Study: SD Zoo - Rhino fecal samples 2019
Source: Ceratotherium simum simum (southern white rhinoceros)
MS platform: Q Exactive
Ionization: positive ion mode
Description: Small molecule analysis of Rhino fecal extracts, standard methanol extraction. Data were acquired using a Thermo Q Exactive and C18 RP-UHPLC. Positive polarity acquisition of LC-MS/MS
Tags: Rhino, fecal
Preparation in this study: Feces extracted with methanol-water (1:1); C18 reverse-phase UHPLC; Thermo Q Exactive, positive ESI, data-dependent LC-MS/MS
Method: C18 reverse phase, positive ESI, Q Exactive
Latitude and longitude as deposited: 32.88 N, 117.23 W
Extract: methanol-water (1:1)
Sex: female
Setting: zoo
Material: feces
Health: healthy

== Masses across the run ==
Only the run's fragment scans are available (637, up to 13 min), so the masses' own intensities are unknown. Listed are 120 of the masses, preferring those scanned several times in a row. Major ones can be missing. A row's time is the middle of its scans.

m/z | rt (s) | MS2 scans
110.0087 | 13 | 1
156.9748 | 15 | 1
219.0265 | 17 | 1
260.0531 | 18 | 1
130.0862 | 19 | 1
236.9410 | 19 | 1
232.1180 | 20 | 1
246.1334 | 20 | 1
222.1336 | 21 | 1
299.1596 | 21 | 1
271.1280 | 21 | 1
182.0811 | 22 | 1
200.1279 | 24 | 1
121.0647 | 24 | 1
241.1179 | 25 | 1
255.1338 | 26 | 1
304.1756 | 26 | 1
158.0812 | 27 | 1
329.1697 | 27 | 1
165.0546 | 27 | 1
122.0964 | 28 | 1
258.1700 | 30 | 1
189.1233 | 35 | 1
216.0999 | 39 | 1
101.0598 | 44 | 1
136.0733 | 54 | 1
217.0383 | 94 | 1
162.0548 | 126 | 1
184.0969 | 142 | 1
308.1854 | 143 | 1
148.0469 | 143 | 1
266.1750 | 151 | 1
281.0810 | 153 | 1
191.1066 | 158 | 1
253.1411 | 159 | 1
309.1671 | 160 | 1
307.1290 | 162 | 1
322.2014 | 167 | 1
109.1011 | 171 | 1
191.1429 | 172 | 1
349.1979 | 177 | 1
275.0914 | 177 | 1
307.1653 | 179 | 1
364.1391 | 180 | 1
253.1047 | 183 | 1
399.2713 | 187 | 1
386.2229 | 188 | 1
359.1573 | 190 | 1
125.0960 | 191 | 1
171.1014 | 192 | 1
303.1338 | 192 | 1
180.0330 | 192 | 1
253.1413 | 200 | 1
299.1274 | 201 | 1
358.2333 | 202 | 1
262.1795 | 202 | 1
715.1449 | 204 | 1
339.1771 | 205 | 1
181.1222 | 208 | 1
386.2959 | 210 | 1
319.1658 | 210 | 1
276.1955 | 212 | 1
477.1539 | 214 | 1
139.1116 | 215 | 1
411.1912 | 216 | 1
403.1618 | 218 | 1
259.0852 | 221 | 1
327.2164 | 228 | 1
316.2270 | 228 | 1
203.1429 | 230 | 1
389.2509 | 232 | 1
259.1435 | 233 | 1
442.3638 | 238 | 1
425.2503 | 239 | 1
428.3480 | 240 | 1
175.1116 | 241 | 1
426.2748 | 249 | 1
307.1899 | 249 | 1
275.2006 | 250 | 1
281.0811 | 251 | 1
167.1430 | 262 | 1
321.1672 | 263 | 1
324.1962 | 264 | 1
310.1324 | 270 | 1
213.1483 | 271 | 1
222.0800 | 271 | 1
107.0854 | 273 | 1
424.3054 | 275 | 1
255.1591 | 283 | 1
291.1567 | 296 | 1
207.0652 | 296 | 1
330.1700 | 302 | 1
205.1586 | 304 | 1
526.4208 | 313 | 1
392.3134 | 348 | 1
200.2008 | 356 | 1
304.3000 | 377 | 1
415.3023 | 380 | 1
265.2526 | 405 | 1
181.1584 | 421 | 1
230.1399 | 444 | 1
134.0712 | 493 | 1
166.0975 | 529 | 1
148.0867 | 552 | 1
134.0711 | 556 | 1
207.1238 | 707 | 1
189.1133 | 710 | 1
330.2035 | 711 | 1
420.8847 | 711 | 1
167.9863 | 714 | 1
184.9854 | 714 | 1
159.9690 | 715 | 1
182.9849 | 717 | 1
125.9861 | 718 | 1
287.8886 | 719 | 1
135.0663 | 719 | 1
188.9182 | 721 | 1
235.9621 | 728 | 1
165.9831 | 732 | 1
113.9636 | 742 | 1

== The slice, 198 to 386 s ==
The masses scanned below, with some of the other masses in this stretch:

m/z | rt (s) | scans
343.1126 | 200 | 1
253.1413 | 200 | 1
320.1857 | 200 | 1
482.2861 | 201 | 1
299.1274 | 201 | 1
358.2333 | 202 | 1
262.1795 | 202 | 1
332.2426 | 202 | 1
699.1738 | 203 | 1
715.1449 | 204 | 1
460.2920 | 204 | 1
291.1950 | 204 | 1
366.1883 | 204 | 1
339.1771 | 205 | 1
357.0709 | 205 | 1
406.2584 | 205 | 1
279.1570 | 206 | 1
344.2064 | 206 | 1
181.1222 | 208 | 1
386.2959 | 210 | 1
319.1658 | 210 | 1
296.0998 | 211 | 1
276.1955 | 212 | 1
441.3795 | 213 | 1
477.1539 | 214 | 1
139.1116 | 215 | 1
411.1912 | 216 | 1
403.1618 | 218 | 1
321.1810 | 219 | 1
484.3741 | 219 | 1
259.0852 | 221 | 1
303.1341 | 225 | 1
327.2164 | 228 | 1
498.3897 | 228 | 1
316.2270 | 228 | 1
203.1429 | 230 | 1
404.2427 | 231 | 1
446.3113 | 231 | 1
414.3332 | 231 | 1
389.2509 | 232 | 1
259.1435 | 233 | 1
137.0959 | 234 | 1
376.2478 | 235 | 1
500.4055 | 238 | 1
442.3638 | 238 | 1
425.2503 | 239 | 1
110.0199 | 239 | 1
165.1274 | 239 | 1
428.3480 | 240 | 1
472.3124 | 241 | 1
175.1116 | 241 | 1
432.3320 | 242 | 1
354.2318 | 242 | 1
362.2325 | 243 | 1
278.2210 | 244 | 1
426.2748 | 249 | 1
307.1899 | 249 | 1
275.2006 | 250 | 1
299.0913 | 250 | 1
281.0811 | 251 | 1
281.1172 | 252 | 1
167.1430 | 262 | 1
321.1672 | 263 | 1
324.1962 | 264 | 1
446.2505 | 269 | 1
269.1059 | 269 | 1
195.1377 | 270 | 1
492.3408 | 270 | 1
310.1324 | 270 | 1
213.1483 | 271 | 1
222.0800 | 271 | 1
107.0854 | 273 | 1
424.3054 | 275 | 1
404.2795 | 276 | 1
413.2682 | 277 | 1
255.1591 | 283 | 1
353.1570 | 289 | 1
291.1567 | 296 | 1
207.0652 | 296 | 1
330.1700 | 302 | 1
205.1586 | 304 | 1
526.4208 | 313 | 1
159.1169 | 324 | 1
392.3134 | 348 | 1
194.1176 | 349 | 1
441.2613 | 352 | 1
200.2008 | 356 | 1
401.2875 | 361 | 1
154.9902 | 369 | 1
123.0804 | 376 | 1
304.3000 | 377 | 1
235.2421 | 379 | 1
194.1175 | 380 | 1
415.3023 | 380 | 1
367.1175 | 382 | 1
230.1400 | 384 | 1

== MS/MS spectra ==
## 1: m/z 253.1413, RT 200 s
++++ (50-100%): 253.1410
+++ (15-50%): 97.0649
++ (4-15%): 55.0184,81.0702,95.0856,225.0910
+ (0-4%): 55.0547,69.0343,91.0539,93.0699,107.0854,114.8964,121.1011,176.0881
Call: Ion formula probably C12H22NaO4+. This spectrum alone may not be enough to confirm it. (p = 0.70).
Fragment ions:
- 253.1410 = C12H22NaO4+ (precursor)
- 121.1011 = C9H13+
- 107.0854 = C8H11+
- 97.0649 = C6H9O+
- 95.0856 = C7H11+
- 93.0699 = C7H9+
- 91.0539 = C7H7+
- 81.0702 = C6H9+
- 69.0343 = C4H5O+
- 55.0547 = C4H7+
- 55.0184 = C3H3O+

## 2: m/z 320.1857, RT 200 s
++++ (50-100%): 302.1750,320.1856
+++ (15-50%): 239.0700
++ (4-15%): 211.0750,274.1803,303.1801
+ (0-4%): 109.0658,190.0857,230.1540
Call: C18H26NO4+; most likely C18H25NO4 as [M+H]+. No structure assigned. (p = 0.74).
Fragment ions:
- 320.1856 = C18H26NO4+ (precursor)
- 302.1750 = C18H24NO3+ (loss of H2O)
- 274.1803 = C17H24NO2+ (loss of CH2O2)

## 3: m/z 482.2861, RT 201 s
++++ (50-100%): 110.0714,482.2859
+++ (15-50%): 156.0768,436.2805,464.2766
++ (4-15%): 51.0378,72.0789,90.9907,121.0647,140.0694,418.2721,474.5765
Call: C24H40N3O7+; most likely C24H39N3O7 as [M+H]+. No structure assigned. (p = 0.86). Likely class: Carboxylic acids and derivatives.
Fragment ions:
- 482.2859 = C24H40N3O7+ (precursor)
- 464.2766 = C24H38N3O6+ (loss of H2O)
- 436.2805 = C23H38N3O5+ (loss of CH2O2)
- 156.0768 = C6H10N3O2+
- 121.0647 = C8H9O+
- 110.0714 = C5H8N3+

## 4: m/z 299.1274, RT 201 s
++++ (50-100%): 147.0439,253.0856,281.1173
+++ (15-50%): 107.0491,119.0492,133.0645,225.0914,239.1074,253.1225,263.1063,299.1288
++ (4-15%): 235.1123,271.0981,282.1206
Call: [M+H]+ of C18H18O4, probably Enterolactone, O=C1OCC(Cc2cccc(O)c2)C1Cc1cccc(O)c1. (p = 0.73).
Ranked candidates for C18H18O4 [M+H]+:
- Enterolactone, O=C1OCC(Cc2cccc(O)c2)C1Cc1cccc(O)c1 0.73
- not listed 0.27
Fragment ions:
- 299.1288 = C18H19O4+ (precursor)
- 281.1173 = C18H17O3+ (loss of H2O)
- 263.1063 = C18H15O2+ (loss of 2 H2O)
- 253.1225 = C17H17O2+ (loss of CH2O2)
- 253.0856 = C16H13O3+ (loss of C2H6O)
- 239.1074 = C16H15O2+ (loss of C2H4O2)
- 235.1123 = C17H15O+ (loss of CH2O2 + H2O)
- 225.0914 = C15H13O2+ (loss of C3H6O2)
- 147.0439 = C9H7O2+
- 133.0645 = C9H9O+
- 119.0492 = C8H7O+
- 107.0491 = C7H7O+

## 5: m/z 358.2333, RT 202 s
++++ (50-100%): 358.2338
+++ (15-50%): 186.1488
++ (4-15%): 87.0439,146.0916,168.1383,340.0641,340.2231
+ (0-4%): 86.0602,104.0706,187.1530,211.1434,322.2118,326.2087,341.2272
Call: Ion formula probably C17H32N3O5+. A better scan would help confirm this. (p = 0.79).
Fragment ions:
- 358.2338 = C17H32N3O5+ (precursor)
- 340.2231 = C17H30N3O4+ (loss of H2O)
- 322.2118 = C17H28N3O3+ (loss of 2 H2O)
- 211.1434 = C11H19N2O2+
- 186.1488 = C10H20NO2+
- 168.1383 = C10H18NO+
- 146.0916 = C5H12N3O2+
- 104.0706 = C4H10NO2+
- 87.0439 = C4H7O2+
- 86.0602 = C4H8NO+

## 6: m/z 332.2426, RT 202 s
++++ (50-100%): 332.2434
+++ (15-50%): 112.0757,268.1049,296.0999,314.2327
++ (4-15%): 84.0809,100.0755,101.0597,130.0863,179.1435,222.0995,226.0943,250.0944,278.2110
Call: C17H34NO5+; most likely C17H33NO5 as [M+H]+. No structure assigned. (p = 0.97). Likely class: Fatty Acyls.
Ranked candidates for C17H33NO5 [M+H]+:
- O=C(O)CCCCCCCCCC(O)CNCCCCC(=O)O (in silico) 0.11
- not listed 0.89
Fragment ions:
- 332.2434 = C17H34NO5+ (precursor)
- 314.2327 = C17H32NO4+ (loss of H2O)
- 278.2110 = C17H28NO2+ (loss of 3 H2O)
- 179.1435 = C12H19O+
- 130.0863 = C6H12NO2+
- 112.0757 = C6H10NO+
- 101.0597 = C5H9O2+
- 100.0755 = C5H10NO+
- 84.0809 = C5H10N+

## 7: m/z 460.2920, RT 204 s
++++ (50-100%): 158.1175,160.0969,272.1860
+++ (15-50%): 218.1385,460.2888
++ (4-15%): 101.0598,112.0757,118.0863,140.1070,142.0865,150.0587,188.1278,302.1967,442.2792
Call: Ion formula probably C23H42NO8+. (p = 0.63).
Fragment ions:
- 460.2888 = C23H42NO8+ (precursor)
- 442.2792 = C23H40NO7+ (loss of H2O)
- 302.1967 = C15H28NO5+
- 272.1860 = C14H26NO4+
- 218.1385 = C10H20NO4+
- 188.1278 = C9H18NO3+
- 160.0969 = C7H14NO3+
- 158.1175 = C8H16NO2+
- 142.0865 = C7H12NO2+
- 140.1070 = C8H14NO+
- 118.0863 = C5H12NO2+
- 112.0757 = C6H10NO+
- 101.0598 = C5H9O2+

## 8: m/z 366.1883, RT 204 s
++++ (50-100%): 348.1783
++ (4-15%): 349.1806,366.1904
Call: Ion formula probably C17H29NNaO6+. Another ion of the same compound would help confirm this. (p = 0.56).
Fragment ions:
- 366.1904 = C17H29NNaO6+ (precursor)
- 348.1783 = C17H27NNaO5+ (loss of H2O)

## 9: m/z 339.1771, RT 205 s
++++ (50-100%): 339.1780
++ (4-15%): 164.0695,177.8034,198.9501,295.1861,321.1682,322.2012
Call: Ion formula probably C16H28NaO6+. A better scan would help confirm this.

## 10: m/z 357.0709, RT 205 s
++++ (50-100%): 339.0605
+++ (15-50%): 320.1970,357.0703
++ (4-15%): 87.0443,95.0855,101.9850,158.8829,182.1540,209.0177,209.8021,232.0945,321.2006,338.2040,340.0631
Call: Neutral losses: H2O to 339.0605. Low-mass fragments fit 95.0855 C7H11+, 87.0443 C4H7O2+.

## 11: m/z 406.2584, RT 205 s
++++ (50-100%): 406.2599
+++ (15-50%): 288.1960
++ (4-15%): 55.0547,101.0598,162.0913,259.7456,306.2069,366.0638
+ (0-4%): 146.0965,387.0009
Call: C23H36NO5+; most likely C23H35NO5 as [M+H]+. No structure assigned. (p = 0.74).
Fragment ions:
- 406.2599 = C23H36NO5+ (precursor)
- 306.2069 = C18H28NO3+
- 288.1960 = C18H26NO2+
- 162.0913 = C10H12NO+
- 146.0965 = C10H12N+
- 101.0598 = C5H9O2+
- 55.0547 = C4H7+

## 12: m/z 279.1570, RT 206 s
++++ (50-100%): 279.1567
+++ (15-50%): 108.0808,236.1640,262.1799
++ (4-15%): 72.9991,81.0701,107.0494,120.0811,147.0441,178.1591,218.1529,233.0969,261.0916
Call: Low-mass fragments fit 120.0811 C8H10N+, 108.0808 C7H10N+, 81.0701 C6H9+. Often a marker: 120.0811 (phenylalanine immonium); isomers are possible.

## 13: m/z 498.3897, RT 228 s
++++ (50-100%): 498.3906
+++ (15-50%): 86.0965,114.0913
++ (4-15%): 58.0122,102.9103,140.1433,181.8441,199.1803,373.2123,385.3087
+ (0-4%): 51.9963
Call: Ion formula probably C27H52N3O5+. A better scan would help confirm this. (p = 0.69).
Fragment ions:
- 498.3906 = C27H52N3O5+ (precursor)
- 385.3087 = C24H39N3O+•
- 199.1803 = C11H23N2O+
- 140.1433 = C9H18N+
- 114.0913 = C6H12NO+
- 86.0965 = C5H12N+

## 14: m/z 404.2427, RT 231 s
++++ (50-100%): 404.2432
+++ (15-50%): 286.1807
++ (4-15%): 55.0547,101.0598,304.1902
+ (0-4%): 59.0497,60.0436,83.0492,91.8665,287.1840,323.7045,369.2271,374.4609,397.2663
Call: Ranked ion formulas (unconfirmed): C23H34NO5+ 0.59. If C23H34NO5+: peaks explained: 304.1902 C18H26NO3+, 286.1807 C18H24NO2+, 101.0598 C5H9O2+, 83.0492 C5H7O+, 60.0436 C2H6NO+, 59.0497 C3H7O+, 55.0547 C4H7+.

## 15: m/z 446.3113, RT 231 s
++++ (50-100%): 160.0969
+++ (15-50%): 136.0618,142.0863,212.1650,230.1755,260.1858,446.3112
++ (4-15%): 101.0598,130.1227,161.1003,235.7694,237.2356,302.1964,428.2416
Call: Ion formula probably C23H44NO7+. (p = 0.54).
Ranked candidates for C23H43NO7 [M+H]+:
- CCC1CCC(C)C(OC2C(C)CC(C)C(OC3OCC(C)(O)C(NC)C3O)C2O)O1 0.33
- not listed 0.67
Fragment ions:
- 446.3112 = C23H44NO7+ (precursor)
- 302.1964 = C15H28NO5+
- 260.1858 = C13H26NO4+
- 230.1755 = C12H24NO3+
- 212.1650 = C12H22NO2+
- 160.0969 = C7H14NO3+
- 142.0863 = C7H12NO2+
- 130.1227 = C7H16NO+
- 101.0598 = C5H9O2+

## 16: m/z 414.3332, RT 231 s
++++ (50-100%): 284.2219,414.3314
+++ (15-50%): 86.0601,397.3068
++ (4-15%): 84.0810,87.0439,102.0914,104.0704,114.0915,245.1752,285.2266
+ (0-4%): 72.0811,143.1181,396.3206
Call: Ion formula probably C22H44N3O4+. A better scan would help confirm this. (p = 0.70).
Fragment ions:
- 414.3314 = C22H44N3O4+ (precursor)
- 397.3068 = C22H41N2O4+ (loss of NH3)
- 284.2219 = C16H30NO3+
- 245.1752 = C13H25O4+
- 114.0915 = C6H12NO+
- 104.0704 = C4H10NO2+
- 102.0914 = C5H12NO+
- 87.0439 = C4H7O2+
- 86.0601 = C4H8NO+
- 84.0810 = C5H10N+
- 72.0811 = C4H10N+

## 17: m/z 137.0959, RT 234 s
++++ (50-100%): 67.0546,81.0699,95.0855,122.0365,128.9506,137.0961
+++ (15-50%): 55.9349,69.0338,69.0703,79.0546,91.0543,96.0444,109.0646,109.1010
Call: The ion is C9H13O+. (p = 1.00).
Fragment ions:
- 137.0961 = C9H13O+ (precursor)
- 109.1010 = C8H13+ (loss of CO)
- 109.0646 = C7H9O+ (loss of C2H4)
- 95.0855 = C7H11+ (loss of C2H2O)
- 91.0543 = C7H7+ (loss of C2H6O)
- 81.0699 = C6H9+ (loss of C3H4O)
- 79.0546 = C6H7+ (loss of C3H6O)
- 69.0703 = C5H9+ (loss of C4H4O)
- 69.0338 = C4H5O+ (loss of C5H8)
- 67.0546 = C5H7+ (loss of C4H6O)

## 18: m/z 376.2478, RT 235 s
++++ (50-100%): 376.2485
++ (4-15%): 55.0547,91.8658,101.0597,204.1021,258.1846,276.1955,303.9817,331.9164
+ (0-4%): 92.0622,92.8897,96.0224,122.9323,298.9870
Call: Ion formula probably C22H34NO4+. (p = 0.70).
Ranked candidates for C22H33NO4 [M+H]+:
- Neotuberostemonine, CCC1C2CCCCN3C(C4CC(C)C(=O)O4)CC(C4C(C)C(=O)OC14)C23 0.11
- not listed 0.89
Fragment ions:
- 376.2485 = C22H34NO4+ (precursor)
- 276.1955 = C17H26NO2+
- 258.1846 = C17H24NO+
- 204.1021 = C12H14NO2+
- 101.0597 = C5H9O2+
- 92.0622 = C7H8+•
- 55.0547 = C4H7+

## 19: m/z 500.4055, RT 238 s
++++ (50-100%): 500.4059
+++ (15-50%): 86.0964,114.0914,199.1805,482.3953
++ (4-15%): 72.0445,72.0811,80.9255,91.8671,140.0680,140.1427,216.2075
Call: Ion formula probably C27H54N3O5+. (p = 0.51).
Fragment ions:
- 500.4059 = C27H54N3O5+ (precursor)
- 482.3953 = C27H52N3O4+ (loss of H2O)
- 216.2075 = C11H26N3O+
- 199.1805 = C11H23N2O+
- 140.1427 = C9H18N+
- 114.0914 = C6H12NO+
- 86.0964 = C5H12N+
- 72.0811 = C4H10N+
- 72.0445 = C3H6NO+

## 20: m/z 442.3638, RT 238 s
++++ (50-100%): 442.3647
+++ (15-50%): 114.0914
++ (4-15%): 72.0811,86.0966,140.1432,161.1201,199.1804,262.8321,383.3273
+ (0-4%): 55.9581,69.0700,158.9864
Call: C24H48N3O4+; most likely C24H47N3O4 as [M+H]+. No structure assigned. (p = 0.92). Likely class: Fatty Acyls. A better scan would help confirm this.
Ranked candidates for C24H47N3O4 [M+H]+:
- CC(=O)NCCCCNCCCCNC(=O)CCCCCCCCCCCCC(=O)O (in silico) 0.13
- not listed 0.87
Fragment ions:
- 442.3647 = C24H48N3O4+ (precursor)
- 383.3273 = C22H43N2O3+ (loss of C2H5NO)
- 199.1804 = C11H23N2O+
- 161.1201 = C11H15N+•
- 140.1432 = C9H18N+
- 114.0914 = C6H12NO+
- 86.0966 = C5H12N+
- 72.0811 = C4H10N+
- 69.0700 = C5H9+

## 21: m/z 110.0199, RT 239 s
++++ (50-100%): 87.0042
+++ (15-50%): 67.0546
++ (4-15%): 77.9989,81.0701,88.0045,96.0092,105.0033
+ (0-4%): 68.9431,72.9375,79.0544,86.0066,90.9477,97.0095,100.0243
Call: Not annotated.

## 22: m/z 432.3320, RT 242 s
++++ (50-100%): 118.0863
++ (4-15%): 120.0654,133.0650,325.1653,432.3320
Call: Ion formula probably C23H46NO6+. Another ion of the same compound would help confirm this. (p = 0.70).
Fragment ions:
- 432.3320 = C23H46NO6+ (precursor)
- 133.0650 = C9H9O+
- 120.0654 = C4H10NO3+
- 118.0863 = C5H12NO2+

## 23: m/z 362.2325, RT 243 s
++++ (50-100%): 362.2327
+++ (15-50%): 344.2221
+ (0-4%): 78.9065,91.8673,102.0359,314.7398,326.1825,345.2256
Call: The ion is C21H32NO4+. (p = 0.97).
Fragment ions:
- 362.2327 = C21H32NO4+ (precursor)
- 344.2221 = C21H30NO3+ (loss of H2O)

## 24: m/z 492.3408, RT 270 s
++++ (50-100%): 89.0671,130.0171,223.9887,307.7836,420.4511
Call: The ion is C25H47N3NaO5+. Another ion of the same compound would help confirm this.

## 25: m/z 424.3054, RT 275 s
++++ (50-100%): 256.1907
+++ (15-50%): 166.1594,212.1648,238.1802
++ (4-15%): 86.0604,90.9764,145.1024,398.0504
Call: Ion formula probably C24H42NO5+. (p = 0.66).
Fragment ions:
- 256.1907 = C14H26NO3+
- 238.1802 = C14H24NO2+
- 212.1648 = C12H22NO2+
- 166.1594 = C11H20N+
- 86.0604 = C4H8NO+

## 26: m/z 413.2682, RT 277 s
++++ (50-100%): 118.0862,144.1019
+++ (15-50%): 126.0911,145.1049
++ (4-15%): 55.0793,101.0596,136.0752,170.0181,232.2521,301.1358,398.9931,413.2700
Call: Ranked ion formulas (unconfirmed): C18H41N2O6S+ 0.69. If right, neutral C18H40N2O6S, [M+H]+. If C18H41N2O6S+: peaks explained: 144.1019 C7H14NO2+, 136.0752 C8H10NO+, 126.0911 C7H12NO+, 118.0862 C5H12NO2+, 101.0596 C5H9O2+.

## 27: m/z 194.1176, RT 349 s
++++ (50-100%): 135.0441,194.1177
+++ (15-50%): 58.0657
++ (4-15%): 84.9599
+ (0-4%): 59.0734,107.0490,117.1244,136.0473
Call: Tentatively (4-carboxyphenyl)methyl-trimethylazanium, C[N+](C)(C)Cc1ccc(C(=O)O)cc1 (C11H16NO2, [M]+). (p = 0.58).
Ranked candidates for C11H16NO2 [M]+:
- (4-carboxyphenyl)methyl-trimethylazanium, C[N+](C)(C)Cc1ccc(C(=O)O)cc1 0.58
- (3-carboxyphenyl)methyl-trimethylazanium, C[N+](C)(C)Cc1cccc(C(=O)O)c1 0.06
- not listed 0.36
Fragment ions:
- 194.1177 = C11H16NO2+ (precursor)
- 135.0441 = C8H7O2+ (loss of C3H9N)
- 107.0490 = C7H7O+ (loss of C4H9NO)
- 58.0657 = C3H8N+

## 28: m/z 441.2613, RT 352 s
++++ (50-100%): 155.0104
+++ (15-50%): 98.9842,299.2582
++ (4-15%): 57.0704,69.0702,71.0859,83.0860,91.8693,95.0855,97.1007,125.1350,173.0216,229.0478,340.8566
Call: A weak lead: LPG O-14:1, C20H41O8P, [M+H]+. (p = 0.62).
Fragment ions:
- 299.2582 = C18H35O3+
- 229.0478 = C6H14O7P+
- 173.0216 = C3H10O6P+
- 155.0104 = C3H8O5P+
- 98.9842 = H4O4P+
- 97.1007 = C7H13+
- 95.0855 = C7H11+
- 83.0860 = C6H11+
- 71.0859 = C5H11+
- 69.0702 = C5H9+
- 57.0704 = C4H9+

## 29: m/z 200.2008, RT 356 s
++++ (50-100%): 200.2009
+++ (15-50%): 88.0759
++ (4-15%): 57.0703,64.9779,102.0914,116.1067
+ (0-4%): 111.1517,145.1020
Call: [M+H]+ of C12H25NO; probably Dodecanamide, CCCCCCCCCCCC(N)=O or a near isomer. (p = 0.78).
Fragment ions:
- 200.2009 = C12H26NO+ (precursor)
- 116.1067 = C6H14NO+ (loss of C6H12)
- 102.0914 = C5H12NO+ (loss of C7H14)
- 88.0759 = C4H10NO+
- 57.0703 = C4H9+

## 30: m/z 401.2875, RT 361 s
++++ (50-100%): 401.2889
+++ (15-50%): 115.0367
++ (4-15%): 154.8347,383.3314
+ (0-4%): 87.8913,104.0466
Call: C20H42NaO6+; most likely C20H42O6 as [M+Na]+. No structure assigned. A better scan would help confirm this. (p = 0.80).
Fragment ions:
- 401.2889 = C20H42NaO6+ (precursor)
- 115.0367 = C3H8NaO3+

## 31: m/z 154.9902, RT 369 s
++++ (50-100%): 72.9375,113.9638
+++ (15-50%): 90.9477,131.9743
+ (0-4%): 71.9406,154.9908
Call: Likely inorganic or metal-containing ion. (p = 0.80)

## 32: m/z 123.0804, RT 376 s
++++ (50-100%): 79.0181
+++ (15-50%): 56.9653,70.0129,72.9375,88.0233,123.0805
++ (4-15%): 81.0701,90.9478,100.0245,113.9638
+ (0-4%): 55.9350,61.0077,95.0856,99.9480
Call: C8H11O+; most likely C8H10O as [M+H]+. No structure assigned. Some main peaks are unassigned, so the spectrum may be mixed.

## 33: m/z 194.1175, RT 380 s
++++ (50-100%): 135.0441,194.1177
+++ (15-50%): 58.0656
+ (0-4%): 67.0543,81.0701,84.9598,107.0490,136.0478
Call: Tentatively (4-carboxyphenyl)methyl-trimethylazanium, C[N+](C)(C)Cc1ccc(C(=O)O)cc1 (C11H16NO2, [M]+). (p = 0.57).
Ranked candidates for C11H16NO2 [M]+:
- (4-carboxyphenyl)methyl-trimethylazanium, C[N+](C)(C)Cc1ccc(C(=O)O)cc1 0.57
- (3-carboxyphenyl)methyl-trimethylazanium, C[N+](C)(C)Cc1cccc(C(=O)O)c1 0.06
- not listed 0.37
Fragment ions:
- 194.1177 = C11H16NO2+ (precursor)
- 135.0441 = C8H7O2+ (loss of C3H9N)
- 107.0490 = C7H7O+ (loss of C4H9NO)
- 58.0656 = C3H8N+

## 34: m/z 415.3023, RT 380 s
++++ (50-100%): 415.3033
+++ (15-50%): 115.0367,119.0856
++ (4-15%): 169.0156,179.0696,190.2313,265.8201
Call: Low-mass fragments fit 119.0856 C9H11+.

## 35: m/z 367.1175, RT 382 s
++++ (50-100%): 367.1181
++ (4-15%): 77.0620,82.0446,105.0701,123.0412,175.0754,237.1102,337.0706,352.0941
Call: Ion formula probably C21H19O6+. (p = 0.68).
Ranked candidates for C21H18O6 [M+H]+:
- COc1c2c(c3oc(Oc4ccccc4)cc(=O)c3c1O)C=CC(C)(C)O2 0.11
- Racemoflavone, COc1cc(-c2cc(=O)c3c(O)cc4c(c3o2)C=CC(C)(C)O4)ccc1O 0.04
- C=C(C)C=Cc1c(O)cc(O)c2c(=O)cc(-c3ccc(O)c(OC)c3)oc12 0.03
- not listed 0.82
Fragment ions:
- 367.1181 = C21H19O6+ (precursor)
- 352.0941 = C20H16O6+•
- 337.0706 = C19H13O6+ (loss of C2H6)
- 175.0754 = C11H11O2+
- 105.0701 = C8H9+

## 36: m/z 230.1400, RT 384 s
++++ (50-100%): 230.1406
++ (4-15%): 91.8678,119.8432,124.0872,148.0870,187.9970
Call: Ion formula probably C12H16N5+. A better scan would help confirm this.

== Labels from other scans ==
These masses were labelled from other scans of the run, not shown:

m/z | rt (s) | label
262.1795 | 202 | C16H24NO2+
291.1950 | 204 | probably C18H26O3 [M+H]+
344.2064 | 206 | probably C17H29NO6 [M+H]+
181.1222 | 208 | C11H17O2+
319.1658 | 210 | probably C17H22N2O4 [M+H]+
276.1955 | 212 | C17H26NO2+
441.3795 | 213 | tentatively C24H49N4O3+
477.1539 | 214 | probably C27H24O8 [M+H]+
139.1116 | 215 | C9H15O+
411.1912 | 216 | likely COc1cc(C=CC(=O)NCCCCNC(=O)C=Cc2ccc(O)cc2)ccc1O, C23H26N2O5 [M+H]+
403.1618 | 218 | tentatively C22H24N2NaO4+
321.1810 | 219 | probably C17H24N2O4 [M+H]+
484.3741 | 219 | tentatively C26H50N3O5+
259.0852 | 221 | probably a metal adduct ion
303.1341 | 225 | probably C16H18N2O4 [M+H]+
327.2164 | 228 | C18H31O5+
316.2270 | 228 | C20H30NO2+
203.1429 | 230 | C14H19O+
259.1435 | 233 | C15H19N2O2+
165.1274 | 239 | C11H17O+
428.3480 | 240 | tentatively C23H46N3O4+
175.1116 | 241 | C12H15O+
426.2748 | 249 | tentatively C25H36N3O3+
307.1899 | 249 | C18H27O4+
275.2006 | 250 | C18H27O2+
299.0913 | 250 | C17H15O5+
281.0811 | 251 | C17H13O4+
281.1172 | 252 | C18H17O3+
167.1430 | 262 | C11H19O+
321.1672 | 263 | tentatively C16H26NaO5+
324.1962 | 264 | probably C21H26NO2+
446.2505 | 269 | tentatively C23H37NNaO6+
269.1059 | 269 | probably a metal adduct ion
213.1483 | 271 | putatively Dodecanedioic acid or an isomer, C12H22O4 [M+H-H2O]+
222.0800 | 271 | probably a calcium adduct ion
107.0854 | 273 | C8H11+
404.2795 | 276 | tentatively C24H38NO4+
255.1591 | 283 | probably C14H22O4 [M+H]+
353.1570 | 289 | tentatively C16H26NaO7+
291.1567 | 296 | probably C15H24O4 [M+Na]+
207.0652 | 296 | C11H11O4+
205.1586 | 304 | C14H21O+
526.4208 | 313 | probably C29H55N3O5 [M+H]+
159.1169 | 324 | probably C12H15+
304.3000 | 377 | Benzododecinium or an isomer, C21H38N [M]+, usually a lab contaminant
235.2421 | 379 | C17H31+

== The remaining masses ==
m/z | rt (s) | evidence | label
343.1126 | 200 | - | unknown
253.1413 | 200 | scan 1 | tentatively C12H22NaO4+
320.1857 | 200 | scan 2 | probably C18H25NO4 [M+H]+
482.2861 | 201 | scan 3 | probably C24H39N3O7 [M+H]+
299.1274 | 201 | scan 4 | likely Enterolactone, C18H18O4 [M+H]+
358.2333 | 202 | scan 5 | tentatively C17H32N3O5+
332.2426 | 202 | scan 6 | probably C17H33NO5 [M+H]+
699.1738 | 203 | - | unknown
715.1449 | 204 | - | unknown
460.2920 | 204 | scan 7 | tentatively C23H42NO8+
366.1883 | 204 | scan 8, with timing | probably [M+Na]+ of the molecule that gives 344.2064 (C17H29NO6)
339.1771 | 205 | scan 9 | tentatively C16H28NaO6+
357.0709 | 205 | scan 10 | unknown
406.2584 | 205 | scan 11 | probably C23H35NO5 [M+H]+
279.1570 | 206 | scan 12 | unknown
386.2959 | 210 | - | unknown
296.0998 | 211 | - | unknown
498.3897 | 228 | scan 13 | tentatively C27H52N3O5+
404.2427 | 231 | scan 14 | unknown
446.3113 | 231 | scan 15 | tentatively C23H44NO7+
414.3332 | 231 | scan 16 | tentatively C22H44N3O4+
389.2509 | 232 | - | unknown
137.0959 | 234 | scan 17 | C9H13O+
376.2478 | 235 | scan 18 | tentatively C22H34NO4+
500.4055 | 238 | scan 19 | tentatively C27H54N3O5+
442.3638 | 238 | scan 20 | probably C24H47N3O4 [M+H]+
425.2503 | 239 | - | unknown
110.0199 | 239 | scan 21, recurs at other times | unknown (perhaps background, or a peak's tail)
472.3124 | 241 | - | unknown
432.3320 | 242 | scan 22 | tentatively C23H46NO6+
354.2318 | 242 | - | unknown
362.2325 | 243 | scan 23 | C21H32NO4+
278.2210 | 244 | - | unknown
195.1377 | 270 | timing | probably [M+H-2H2O]+ of the molecule that gives 213.1483 (putatively Dodecanedioic acid or an isomer)
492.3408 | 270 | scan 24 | probably C25H47N3NaO5+
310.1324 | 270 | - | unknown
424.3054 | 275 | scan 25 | tentatively C24H42NO5+
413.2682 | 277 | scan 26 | unknown
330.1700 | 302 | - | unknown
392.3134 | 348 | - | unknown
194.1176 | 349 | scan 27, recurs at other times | tentatively (4-carboxyphenyl)methyl-trimethylazanium, C11H16NO2 [M]+, usually a lab contaminant (perhaps background, or a peak's tail)
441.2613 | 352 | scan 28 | tentatively LPG O-14:1, C20H41O8P [M+H]+
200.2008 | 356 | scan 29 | likely Dodecanamide or an isomer, C12H25NO [M+H]+, usually a lab contaminant
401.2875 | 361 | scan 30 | probably C20H42O6 [M+Na]+
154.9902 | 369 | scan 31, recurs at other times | probably an inorganic or metal-containing ion (perhaps background, or a peak's tail)
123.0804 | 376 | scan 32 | probably C8H10O [M+H]+ (the spectrum may be mixed)
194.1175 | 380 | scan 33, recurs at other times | tentatively (4-carboxyphenyl)methyl-trimethylazanium, C11H16NO2 [M]+, usually a lab contaminant (perhaps background, or a peak's tail)
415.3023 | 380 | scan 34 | unknown
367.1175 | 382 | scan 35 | tentatively C21H19O6+
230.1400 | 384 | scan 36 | tentatively C12H16N5+

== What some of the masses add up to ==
- At 206 s, 2 masses probably come from one molecule, C17H29NO6: 344.2064 [M+H]+ and 366.1883 [M+Na]+.
- At 271 s, 2 masses probably come from one molecule, putatively Dodecanedioic acid or an isomer (C12H22O4): 213.1483 [M+H-H2O]+ and 195.1377 [M+H-2H2O]+.